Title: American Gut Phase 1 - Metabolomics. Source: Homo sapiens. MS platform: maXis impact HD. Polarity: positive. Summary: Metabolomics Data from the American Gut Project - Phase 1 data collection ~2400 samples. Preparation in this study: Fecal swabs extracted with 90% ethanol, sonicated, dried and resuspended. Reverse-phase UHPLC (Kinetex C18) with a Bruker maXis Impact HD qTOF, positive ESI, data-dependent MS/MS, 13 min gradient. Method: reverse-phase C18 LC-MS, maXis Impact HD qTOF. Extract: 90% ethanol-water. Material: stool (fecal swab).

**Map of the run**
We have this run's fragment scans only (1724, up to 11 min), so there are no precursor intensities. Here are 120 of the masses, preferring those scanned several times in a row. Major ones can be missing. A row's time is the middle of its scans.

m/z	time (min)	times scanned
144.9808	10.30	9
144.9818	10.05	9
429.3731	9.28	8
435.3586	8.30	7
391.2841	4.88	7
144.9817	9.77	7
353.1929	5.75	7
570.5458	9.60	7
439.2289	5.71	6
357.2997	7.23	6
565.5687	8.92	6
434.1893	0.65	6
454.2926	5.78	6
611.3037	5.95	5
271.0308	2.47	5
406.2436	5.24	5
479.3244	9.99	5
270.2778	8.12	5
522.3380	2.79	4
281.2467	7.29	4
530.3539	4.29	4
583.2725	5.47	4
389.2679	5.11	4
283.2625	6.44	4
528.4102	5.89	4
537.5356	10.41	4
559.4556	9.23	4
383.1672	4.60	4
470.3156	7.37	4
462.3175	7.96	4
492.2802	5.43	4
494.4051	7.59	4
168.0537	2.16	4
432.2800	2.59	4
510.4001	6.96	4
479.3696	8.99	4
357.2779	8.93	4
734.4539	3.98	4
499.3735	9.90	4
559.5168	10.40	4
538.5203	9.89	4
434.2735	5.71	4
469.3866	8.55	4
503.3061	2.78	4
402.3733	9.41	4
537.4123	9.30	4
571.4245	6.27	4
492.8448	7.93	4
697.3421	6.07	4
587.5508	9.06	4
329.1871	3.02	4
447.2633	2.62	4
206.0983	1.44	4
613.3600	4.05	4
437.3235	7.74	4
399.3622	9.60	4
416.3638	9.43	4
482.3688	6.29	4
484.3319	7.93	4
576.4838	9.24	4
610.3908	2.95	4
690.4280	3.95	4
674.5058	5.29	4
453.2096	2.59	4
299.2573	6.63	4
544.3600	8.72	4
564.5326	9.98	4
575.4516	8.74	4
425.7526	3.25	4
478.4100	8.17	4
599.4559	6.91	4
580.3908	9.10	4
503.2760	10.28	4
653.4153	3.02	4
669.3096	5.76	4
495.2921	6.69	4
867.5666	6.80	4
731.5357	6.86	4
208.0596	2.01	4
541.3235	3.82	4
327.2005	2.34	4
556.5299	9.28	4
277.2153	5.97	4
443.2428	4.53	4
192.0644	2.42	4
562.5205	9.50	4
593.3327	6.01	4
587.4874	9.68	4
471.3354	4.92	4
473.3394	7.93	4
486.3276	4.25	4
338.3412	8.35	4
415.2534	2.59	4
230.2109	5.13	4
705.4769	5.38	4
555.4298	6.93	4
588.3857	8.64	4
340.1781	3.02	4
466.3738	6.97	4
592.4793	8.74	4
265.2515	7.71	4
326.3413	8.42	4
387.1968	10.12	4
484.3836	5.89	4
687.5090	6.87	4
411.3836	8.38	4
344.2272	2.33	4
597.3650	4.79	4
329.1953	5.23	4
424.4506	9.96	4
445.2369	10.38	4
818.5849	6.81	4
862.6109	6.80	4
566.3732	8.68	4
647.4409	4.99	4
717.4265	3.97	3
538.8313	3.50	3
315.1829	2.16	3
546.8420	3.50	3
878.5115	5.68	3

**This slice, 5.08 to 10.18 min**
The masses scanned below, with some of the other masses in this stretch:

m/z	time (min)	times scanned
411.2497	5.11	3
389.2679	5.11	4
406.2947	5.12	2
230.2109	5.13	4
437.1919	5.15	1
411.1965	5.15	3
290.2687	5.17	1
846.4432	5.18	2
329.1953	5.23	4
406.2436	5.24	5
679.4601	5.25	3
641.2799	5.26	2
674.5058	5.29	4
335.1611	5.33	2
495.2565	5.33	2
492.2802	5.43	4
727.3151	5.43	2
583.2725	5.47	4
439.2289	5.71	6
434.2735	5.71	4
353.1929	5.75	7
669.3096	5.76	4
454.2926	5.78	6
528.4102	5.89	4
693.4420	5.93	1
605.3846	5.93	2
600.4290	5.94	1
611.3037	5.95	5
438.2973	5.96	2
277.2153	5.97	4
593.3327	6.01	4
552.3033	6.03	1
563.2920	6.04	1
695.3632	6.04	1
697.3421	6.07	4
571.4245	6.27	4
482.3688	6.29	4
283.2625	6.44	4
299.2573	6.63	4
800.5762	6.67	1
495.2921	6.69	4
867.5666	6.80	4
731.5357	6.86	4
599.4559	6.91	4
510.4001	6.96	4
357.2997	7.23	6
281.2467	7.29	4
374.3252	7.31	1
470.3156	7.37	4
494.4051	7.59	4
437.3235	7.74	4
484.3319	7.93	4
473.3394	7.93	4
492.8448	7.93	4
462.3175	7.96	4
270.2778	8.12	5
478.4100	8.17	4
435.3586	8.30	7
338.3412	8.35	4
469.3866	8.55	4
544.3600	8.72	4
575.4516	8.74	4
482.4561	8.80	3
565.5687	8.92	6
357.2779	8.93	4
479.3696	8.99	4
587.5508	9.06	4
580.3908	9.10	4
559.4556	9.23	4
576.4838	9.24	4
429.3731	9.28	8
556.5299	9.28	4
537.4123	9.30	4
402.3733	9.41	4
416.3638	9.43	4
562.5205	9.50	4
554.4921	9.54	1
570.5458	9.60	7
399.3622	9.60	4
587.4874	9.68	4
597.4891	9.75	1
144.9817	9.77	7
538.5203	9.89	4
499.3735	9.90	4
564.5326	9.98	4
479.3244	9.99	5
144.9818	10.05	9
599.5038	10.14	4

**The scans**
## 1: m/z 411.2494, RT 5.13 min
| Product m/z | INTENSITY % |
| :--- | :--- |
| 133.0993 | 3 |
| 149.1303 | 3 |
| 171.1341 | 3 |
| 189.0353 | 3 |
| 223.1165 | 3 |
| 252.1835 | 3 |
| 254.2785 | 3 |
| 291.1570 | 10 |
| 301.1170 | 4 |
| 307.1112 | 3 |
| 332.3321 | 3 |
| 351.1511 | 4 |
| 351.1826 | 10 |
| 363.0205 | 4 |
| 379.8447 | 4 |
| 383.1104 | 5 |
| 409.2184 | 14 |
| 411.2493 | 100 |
Ion formula probably C24H36NaO4+. A better scan would help confirm this.

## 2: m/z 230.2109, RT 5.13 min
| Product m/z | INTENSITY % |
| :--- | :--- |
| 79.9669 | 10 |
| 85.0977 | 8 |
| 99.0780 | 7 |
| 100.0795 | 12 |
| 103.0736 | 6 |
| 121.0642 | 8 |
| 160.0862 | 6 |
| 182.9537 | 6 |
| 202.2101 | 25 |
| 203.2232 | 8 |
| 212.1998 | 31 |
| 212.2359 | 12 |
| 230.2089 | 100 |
Losses from the precursor: H2O to 212.1998.

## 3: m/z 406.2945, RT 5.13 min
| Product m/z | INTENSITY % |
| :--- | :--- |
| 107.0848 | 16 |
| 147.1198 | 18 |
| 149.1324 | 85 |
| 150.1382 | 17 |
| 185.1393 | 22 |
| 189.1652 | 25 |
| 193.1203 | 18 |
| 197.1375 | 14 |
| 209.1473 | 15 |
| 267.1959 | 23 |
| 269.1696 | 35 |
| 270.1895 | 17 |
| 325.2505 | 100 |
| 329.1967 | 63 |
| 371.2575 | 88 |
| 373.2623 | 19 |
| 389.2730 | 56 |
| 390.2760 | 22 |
Likely formula C24H36O4 ([M+NH4]+, ion C24H40NO4+).

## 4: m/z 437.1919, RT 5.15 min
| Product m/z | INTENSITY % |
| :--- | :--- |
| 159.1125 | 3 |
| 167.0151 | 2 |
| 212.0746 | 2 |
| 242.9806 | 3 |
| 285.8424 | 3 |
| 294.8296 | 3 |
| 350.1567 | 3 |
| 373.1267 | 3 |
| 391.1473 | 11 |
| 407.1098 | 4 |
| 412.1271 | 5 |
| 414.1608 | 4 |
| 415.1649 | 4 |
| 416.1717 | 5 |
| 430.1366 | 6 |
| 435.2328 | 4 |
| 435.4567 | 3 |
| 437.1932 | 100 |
Ion formula probably C24H30NaO6+. A better scan would help confirm this.

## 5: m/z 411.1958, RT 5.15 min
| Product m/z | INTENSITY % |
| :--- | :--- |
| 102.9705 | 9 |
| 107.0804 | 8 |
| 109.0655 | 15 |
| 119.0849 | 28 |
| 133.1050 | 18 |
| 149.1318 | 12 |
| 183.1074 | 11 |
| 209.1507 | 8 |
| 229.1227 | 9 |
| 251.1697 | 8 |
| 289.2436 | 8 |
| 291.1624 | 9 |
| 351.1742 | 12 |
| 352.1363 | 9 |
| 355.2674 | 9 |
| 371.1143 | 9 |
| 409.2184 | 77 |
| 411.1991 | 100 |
Ion formula probably C19H32NaO8+. A better scan would help confirm this.

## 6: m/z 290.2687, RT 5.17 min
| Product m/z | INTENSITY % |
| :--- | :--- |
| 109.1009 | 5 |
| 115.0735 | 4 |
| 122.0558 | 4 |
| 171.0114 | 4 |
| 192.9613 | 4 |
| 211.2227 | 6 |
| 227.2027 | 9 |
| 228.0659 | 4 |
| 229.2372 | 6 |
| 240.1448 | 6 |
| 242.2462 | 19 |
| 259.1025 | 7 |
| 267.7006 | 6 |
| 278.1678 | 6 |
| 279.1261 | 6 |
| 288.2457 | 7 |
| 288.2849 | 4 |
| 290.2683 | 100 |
Ion formula probably C16H36NO3+. A better scan would help confirm this.

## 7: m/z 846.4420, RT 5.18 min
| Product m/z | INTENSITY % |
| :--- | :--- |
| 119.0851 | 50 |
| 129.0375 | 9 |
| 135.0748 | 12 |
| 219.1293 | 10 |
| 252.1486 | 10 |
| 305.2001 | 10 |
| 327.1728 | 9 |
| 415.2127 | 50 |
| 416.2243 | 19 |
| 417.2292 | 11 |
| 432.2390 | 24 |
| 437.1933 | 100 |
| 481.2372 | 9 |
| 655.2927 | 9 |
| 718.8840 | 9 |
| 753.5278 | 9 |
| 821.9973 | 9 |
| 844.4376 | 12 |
Low-mass fragments fit 119.0851 C9H11+.

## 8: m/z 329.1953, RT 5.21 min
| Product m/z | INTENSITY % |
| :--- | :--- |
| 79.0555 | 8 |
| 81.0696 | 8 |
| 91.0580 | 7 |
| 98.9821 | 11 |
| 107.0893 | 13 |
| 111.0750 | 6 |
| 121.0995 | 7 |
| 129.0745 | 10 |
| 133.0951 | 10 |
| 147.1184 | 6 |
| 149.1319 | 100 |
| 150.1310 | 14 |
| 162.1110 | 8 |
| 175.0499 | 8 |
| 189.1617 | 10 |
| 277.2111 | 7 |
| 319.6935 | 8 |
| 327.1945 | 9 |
Ion formula probably C17H29O6+.
Assigned peaks: 149.1319 C11H17+ | 81.0696 C6H9+

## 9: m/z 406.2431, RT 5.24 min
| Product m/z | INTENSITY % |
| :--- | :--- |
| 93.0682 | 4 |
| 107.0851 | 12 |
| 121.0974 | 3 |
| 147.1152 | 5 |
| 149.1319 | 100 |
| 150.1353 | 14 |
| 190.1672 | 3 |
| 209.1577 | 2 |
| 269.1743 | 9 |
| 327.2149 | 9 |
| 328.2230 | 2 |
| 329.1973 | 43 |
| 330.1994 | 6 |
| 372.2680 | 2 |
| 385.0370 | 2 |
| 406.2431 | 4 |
Ion formula probably C19H36NO8+. A better scan would help confirm this.
Structure candidates for C19H32O8 [M+NH4]+, most likely first: icariside B5, CC1=CC(=O)CC(C)(C)C1(O)CCC(C)OC1OC(CO)C(O)C(O)C1O (0.06) | Rehmaionoside C, CC(=O)C=CC1(O)C(C)(C)CCCC1(C)OC1OC(CO)C(O)C(O)C1O (0.04) | none of these (0.90)
Assigned peaks: 406.2431 precursor | 327.2149 C18H31O5+ (CH5NO3 lost) | 269.1743 C15H25O4+ | 149.1319 C11H17+ | 107.0851 C8H11+

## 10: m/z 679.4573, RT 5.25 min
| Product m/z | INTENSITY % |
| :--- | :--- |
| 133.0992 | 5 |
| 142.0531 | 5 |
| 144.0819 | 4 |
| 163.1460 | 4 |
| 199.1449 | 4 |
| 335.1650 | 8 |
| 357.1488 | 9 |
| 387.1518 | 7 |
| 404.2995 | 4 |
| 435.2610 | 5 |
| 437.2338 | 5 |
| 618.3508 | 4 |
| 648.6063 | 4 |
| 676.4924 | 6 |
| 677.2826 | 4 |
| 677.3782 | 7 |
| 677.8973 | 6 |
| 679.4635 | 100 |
Ion formula probably C33H68NaO12+. This ion alone may not settle the call.

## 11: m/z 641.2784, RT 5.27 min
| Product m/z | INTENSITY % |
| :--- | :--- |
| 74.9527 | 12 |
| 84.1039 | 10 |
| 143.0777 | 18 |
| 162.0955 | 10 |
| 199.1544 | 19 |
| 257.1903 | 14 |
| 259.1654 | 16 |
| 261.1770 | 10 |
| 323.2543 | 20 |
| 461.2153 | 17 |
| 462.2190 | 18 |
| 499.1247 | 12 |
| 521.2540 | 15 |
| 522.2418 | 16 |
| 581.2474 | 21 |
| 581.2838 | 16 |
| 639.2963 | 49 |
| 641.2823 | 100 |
Losses from the precursor: C6H12O6 to 461.2153.

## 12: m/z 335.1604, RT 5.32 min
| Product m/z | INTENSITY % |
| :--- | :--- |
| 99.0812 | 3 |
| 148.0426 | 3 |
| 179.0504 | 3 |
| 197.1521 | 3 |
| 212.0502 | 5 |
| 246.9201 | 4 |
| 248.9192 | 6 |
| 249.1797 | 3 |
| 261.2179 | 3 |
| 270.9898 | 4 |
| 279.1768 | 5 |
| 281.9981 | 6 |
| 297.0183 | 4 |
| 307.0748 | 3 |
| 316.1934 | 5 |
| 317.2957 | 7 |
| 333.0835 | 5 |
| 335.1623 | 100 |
Ion formula probably C20H24NaO3+. This ion alone may not settle the call.

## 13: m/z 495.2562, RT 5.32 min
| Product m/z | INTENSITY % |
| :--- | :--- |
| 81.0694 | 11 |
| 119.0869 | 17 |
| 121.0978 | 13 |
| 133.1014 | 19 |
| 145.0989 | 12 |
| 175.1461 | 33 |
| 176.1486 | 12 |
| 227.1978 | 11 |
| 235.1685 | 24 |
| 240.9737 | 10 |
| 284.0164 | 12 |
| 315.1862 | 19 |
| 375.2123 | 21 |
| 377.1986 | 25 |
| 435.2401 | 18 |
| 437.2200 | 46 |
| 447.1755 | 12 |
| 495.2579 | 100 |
Ion formula probably C24H40NaO9+. A better scan would help confirm this.

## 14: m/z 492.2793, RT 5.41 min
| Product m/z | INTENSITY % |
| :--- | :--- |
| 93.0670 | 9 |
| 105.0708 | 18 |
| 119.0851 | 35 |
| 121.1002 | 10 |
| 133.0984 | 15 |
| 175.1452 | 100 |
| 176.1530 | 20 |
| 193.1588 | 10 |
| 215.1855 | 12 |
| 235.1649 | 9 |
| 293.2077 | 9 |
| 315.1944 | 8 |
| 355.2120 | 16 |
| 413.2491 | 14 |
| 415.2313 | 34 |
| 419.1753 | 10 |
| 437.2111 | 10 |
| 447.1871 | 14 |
Ion formula C23H42NO10+; adduct and structure open. A better scan would help confirm this. Some main peaks are unassigned, so the spectrum may be mixed.

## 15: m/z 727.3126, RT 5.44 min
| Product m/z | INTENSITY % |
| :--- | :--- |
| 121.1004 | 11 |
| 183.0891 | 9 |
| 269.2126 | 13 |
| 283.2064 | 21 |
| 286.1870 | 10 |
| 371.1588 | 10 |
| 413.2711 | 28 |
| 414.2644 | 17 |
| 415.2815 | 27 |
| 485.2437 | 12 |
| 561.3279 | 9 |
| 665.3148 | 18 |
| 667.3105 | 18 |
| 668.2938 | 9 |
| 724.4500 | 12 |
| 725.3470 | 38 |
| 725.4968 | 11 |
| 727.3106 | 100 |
Ion formula probably C33H52NaO16+. A better scan would help confirm this.

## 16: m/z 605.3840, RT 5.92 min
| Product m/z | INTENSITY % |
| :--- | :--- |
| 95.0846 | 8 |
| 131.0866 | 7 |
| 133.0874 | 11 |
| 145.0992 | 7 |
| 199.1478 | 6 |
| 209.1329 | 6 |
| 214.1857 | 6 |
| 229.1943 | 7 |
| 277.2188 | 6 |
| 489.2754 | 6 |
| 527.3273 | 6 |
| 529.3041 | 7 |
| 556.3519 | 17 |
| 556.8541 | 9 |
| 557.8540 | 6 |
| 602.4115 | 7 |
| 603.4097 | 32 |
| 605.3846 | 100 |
Ion formula probably C29H58NaO11+. This ion alone may not settle the call.

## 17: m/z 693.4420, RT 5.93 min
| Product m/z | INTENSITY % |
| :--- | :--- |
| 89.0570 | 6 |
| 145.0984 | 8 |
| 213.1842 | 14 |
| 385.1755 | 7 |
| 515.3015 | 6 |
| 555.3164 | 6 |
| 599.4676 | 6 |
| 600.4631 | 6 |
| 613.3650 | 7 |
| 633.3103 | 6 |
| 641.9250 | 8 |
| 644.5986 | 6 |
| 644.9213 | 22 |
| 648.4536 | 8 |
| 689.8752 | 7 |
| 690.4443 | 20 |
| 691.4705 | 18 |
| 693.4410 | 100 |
No annotation.

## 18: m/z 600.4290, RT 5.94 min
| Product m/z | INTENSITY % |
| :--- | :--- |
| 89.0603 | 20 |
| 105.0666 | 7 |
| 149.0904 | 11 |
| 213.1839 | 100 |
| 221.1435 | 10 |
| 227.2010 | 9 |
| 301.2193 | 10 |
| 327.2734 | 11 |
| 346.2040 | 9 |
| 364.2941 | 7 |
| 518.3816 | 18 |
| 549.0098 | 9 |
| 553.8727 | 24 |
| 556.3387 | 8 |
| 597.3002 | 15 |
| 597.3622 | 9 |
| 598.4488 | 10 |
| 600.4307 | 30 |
Likely formula C29H58O11 ([M+NH4]+, ion C29H62NO11+). A better scan would help confirm this.
Structure candidates for C29H58O11 [M+NH4]+, most likely first: CCCCCCCCCCC(=O)OCCOCCOCCOCCOCCOCCOCCOCCOCCO (in silico) (0.15) | none of these (0.85)
Assigned peaks: 600.4307 precursor | 227.2010 C14H27O2+ | 213.1839 C13H25O2+ | 89.0603 C4H9O2+

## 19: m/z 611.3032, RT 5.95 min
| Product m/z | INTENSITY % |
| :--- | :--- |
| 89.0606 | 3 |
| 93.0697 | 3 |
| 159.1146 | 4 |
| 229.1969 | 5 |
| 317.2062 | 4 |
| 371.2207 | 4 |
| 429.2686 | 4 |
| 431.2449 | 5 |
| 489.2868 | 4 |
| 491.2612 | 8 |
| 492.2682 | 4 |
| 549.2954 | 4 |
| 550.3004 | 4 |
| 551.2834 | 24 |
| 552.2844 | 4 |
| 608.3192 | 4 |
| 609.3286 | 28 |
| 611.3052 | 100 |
Ion formula probably C29H48NaO12+. A better scan would help confirm this.
Assigned peaks: 611.3052 precursor | 550.3004 C26H46O12+• | 429.2686 C19H41O10+ | 371.2207 C21H32NaO4+ | 317.2062 C18H30NaO3+ | 93.0697 C7H9+

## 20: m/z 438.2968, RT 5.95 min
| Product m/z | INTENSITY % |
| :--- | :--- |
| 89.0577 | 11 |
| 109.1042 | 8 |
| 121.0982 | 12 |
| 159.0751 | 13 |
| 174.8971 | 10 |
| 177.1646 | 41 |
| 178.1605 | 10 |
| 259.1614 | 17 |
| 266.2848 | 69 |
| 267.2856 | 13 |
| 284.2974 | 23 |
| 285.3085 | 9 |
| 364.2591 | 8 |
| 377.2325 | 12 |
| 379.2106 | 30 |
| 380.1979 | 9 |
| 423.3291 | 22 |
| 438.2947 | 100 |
Ion formula probably C21H45NO6P+.

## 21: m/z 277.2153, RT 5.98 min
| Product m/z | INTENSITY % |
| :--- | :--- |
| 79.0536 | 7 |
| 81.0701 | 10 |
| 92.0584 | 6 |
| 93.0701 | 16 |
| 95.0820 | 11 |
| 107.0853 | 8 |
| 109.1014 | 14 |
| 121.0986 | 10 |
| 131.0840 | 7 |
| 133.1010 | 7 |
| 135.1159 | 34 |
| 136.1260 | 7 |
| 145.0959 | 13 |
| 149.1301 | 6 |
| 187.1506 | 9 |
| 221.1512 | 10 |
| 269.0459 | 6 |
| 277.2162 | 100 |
Ion formula C18H29O2+; adduct and structure open.

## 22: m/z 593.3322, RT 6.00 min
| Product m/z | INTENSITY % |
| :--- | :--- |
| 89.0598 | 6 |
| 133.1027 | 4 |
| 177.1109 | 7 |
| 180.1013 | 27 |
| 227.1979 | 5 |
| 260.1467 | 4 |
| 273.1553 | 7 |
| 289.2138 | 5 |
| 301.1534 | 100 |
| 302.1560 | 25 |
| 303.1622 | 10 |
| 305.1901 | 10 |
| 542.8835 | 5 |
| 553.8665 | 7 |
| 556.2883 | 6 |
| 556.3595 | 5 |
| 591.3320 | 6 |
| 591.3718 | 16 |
Likely formula C33H44N4O6 ([M+H]+, ion C33H45N4O6+). Likely class: Tetrapyrroles and derivatives.
Structure candidates for C33H44N4O6 [M+H]+, most likely first: Urobilinogen, CCC1=C(C)C(Cc2[nH]c(Cc3[nH]c(CC4NC(=O)C(C)=C4CC)c(C)c3CCC(=O)O)c(CCC(=O)O)c2C)NC1=O (0.25) | CCC1=C(C)C(Cc2[nH]c(Cc3[nH]c(C=C4NC(=O)C(C)C4CC)c(C)c3CCC(O)O)c(CCC(=O)O)c2C)=NC1=O (0.07) | CCC1=C(C)C(Cc2[nH]c(Cc3[nH]c(C=C4NC(O)C(C)C4CC)c(C)c3CCC(=O)O)c(CCC(=O)O)c2C)=NC1=O (0.04) | CCC1=C(C)C(Cc2[nH]c(Cc3[nH]c(CC4NC(=O)C(C)C4CC)c(C)c3CCC(=O)O)c(CCC(=O)O)c2C)=NC1=O (0.04) | CCC1=C(C)C(=Cc2[nH]c(Cc3[nH]c(CC4NC(=O)C(C)C4CC)c(C)c3CCC(=O)O)c(CCC(=O)O)c2C)NC1=O (0.04) | none of these (0.56)
Assigned peaks: 305.1901 C22H25O+ | 301.1534 C17H21N2O3+ | 273.1553 C11H21N4O4+ | 180.1013 C10H14NO2+

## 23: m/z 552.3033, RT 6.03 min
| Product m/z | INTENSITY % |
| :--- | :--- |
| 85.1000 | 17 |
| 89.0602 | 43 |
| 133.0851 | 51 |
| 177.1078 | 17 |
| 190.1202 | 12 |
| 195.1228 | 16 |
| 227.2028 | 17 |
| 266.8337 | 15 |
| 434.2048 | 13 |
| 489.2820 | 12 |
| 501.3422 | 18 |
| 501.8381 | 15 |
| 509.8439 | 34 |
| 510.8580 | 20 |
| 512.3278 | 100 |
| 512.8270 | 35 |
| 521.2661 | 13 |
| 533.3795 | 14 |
Ion formula probably C25H46NO12+. Some main peaks are unassigned, so the spectrum may be mixed.

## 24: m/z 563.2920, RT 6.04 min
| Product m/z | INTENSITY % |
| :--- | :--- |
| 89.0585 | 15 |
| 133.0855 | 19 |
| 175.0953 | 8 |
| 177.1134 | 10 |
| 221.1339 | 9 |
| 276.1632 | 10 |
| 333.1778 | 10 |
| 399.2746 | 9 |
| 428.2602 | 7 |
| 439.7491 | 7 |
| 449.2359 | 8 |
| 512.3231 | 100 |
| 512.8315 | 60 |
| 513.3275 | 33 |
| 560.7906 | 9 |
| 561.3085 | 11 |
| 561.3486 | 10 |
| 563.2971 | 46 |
No annotation.

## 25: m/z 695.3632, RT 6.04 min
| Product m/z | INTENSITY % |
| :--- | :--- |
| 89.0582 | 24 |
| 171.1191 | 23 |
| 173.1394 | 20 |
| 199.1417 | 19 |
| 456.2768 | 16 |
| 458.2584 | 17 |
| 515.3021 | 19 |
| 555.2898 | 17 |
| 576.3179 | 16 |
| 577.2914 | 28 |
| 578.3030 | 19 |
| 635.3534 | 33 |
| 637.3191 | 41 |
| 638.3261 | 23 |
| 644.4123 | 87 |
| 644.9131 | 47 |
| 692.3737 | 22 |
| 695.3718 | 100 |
No confident match or formula.

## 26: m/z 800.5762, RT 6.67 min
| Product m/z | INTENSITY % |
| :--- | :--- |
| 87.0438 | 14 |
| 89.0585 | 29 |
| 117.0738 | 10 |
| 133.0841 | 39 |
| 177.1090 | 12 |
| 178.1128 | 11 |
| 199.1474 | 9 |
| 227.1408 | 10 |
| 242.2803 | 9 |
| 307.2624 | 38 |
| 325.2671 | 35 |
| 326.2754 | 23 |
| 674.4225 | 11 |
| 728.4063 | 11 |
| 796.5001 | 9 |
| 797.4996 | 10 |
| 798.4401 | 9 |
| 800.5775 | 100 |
Ion formula probably C48H79O9+. What was isolated is the M+1 isotope of that ion.

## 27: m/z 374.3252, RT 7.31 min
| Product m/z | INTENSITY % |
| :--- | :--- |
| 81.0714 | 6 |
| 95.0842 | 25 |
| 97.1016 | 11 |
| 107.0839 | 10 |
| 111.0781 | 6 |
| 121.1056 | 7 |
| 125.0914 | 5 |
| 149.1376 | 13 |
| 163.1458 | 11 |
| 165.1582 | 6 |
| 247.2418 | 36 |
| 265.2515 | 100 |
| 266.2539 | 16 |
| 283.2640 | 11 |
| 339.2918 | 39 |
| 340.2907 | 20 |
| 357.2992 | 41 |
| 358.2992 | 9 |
Ion formula probably C21H44NO4+. This ion alone may not settle the call.
Assigned peaks: 357.2992 C21H41O4+ (NH3 lost) | 283.2640 C18H35O2+ (C3H9NO2 lost) | 265.2515 C18H33O+ | 247.2418 C18H31+ | 97.1016 C7H13+

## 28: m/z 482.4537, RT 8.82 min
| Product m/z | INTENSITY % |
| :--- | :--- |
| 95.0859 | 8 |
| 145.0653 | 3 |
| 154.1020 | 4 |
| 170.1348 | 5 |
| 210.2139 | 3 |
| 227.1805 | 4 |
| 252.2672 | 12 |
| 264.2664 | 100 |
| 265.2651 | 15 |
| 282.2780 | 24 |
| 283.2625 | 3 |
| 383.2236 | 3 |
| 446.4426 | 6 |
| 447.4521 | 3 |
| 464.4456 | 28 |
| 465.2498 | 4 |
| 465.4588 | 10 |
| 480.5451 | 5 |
Tentatively the lipid Cer 30:1;O2 (C30H59NO3, [M+H]+).
Assigned peaks: 464.4456 C30H58NO2+ (H2O lost) | 282.2780 C18H36NO+ | 264.2664 C18H34N+ | 252.2672 C17H34N+ | 95.0859 C7H11+

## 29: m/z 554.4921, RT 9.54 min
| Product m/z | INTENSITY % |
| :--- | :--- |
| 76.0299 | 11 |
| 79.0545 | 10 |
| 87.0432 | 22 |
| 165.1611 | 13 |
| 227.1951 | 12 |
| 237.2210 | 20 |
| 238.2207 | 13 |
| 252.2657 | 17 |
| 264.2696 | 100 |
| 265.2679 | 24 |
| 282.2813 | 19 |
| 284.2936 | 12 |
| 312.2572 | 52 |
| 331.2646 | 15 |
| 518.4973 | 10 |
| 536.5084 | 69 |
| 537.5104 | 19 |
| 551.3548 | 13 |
Low-mass fragments fit 87.0432 C4H7O2+, 79.0545 C6H7+.

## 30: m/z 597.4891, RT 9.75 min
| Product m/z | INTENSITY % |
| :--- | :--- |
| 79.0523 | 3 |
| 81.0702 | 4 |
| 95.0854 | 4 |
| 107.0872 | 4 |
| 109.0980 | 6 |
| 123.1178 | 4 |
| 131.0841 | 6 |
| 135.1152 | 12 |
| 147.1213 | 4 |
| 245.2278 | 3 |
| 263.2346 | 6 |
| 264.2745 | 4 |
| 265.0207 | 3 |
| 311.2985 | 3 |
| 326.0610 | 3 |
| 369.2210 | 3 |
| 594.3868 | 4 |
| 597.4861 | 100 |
Ion formula probably C39H65O4+.

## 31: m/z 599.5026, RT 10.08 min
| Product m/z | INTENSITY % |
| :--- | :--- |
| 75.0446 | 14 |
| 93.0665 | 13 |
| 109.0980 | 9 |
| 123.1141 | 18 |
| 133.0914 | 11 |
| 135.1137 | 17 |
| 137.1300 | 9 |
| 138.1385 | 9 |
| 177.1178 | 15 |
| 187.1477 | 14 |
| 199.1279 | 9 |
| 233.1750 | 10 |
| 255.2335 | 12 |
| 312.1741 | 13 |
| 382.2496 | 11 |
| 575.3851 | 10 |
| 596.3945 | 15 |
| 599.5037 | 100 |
Ion formula probably C39H67O4+.

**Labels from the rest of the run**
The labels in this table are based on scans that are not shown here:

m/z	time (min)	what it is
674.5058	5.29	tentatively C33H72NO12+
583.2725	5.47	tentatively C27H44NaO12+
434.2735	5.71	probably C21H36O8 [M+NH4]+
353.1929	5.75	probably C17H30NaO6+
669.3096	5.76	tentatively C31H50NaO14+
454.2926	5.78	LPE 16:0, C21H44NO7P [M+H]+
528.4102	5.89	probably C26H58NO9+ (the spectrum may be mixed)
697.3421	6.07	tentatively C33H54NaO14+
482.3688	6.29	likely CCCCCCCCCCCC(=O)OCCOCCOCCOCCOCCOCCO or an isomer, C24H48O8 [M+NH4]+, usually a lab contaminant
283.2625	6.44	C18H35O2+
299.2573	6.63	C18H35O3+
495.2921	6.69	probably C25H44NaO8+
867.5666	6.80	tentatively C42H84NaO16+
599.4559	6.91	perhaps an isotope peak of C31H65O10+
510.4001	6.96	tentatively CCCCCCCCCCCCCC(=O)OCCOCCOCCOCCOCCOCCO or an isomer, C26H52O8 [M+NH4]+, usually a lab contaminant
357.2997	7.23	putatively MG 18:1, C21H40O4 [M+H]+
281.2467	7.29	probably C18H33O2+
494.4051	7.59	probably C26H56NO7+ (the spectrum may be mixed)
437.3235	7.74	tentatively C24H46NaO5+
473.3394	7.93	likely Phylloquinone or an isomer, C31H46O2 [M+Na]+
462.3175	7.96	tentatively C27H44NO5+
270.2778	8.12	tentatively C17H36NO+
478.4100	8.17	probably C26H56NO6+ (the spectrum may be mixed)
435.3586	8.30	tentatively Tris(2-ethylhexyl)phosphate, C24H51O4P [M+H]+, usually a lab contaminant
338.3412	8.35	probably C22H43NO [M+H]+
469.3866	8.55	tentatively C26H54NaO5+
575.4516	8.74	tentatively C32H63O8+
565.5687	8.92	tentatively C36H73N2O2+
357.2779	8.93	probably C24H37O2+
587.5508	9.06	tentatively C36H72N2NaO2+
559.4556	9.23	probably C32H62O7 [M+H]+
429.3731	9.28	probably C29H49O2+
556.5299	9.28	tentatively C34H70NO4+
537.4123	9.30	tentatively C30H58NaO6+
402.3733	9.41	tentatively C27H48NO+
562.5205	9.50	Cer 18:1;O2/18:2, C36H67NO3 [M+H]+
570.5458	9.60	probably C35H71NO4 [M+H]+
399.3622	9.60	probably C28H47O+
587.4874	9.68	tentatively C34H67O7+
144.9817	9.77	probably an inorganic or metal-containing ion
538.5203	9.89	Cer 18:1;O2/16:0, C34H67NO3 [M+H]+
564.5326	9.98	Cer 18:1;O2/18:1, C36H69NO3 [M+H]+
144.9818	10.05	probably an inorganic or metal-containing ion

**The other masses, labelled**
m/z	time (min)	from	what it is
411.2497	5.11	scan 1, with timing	probably [M+Na]+ of the molecule that gives 406.2947 (C24H36O4)
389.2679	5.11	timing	probably [M+H]+ of the molecule that gives 406.2947 (C24H36O4)
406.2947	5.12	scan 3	probably C24H36O4 [M+NH4]+
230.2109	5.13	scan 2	unassigned
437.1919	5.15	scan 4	tentatively C24H30NaO6+
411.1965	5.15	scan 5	tentatively C19H32NaO8+
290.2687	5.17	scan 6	tentatively C16H36NO3+
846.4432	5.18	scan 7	unassigned
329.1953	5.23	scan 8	tentatively C17H29O6+
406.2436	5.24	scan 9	tentatively C19H36NO8+
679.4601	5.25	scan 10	tentatively C33H68NaO12+
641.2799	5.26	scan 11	unassigned
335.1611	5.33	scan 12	tentatively C20H24NaO3+
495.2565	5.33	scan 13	tentatively C24H40NaO9+
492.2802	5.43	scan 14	probably C23H42NO10+ (the spectrum may be mixed)
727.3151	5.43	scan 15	tentatively C33H52NaO16+
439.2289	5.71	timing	probably [M+Na]+ of the molecule that gives 434.2735 (C21H36O8)
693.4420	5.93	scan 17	unassigned
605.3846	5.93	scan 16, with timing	probably [M+Na]+ of the molecule that gives 600.4290 (C29H58O11)
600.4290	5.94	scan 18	probably C29H58O11 [M+NH4]+
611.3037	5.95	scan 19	tentatively C29H48NaO12+
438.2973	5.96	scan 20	tentatively C21H45NO6P+
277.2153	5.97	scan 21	probably C18H29O2+
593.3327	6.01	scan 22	probably C33H44N4O6 [M+H]+
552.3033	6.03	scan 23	tentatively C25H46NO12+ (the spectrum may be mixed)
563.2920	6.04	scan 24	unassigned
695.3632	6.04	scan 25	unassigned
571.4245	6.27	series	probably an ethoxylated polymer, in a series with steps of C2H4O
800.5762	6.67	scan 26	perhaps an isotope peak of C48H79O9+
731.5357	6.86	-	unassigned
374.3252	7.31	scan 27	tentatively C21H44NO4+
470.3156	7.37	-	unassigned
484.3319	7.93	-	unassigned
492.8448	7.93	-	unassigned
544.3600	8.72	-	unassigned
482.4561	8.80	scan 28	tentatively Cer 30:1;O2, C30H59NO3 [M+H]+
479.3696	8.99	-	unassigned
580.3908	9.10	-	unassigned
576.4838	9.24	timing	probably [M+NH4]+ of the molecule that gives 559.4556 (C32H62O7)
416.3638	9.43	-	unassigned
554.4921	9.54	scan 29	unassigned
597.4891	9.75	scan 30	tentatively C39H65O4+
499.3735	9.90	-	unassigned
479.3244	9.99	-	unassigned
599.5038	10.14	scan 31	tentatively C39H67O4+

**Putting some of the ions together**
- At 5.12 min, 3 masses probably come from one molecule, C24H36O4: 406.2947 [M+NH4]+, 389.2679 [M+H]+ and 411.2497 [M+Na]+.
- At 5.71 min, 2 masses probably come from one molecule, C21H36O8: 434.2735 [M+NH4]+ and 439.2289 [M+Na]+.
- At 5.94 min, 2 masses probably come from one molecule, C29H58O11: 600.4290 [M+NH4]+ and 605.3846 [M+Na]+.
- At 9.23 min, 2 masses probably come from one molecule, C32H62O7: 559.4556 [M+H]+ and 576.4838 [M+NH4]+.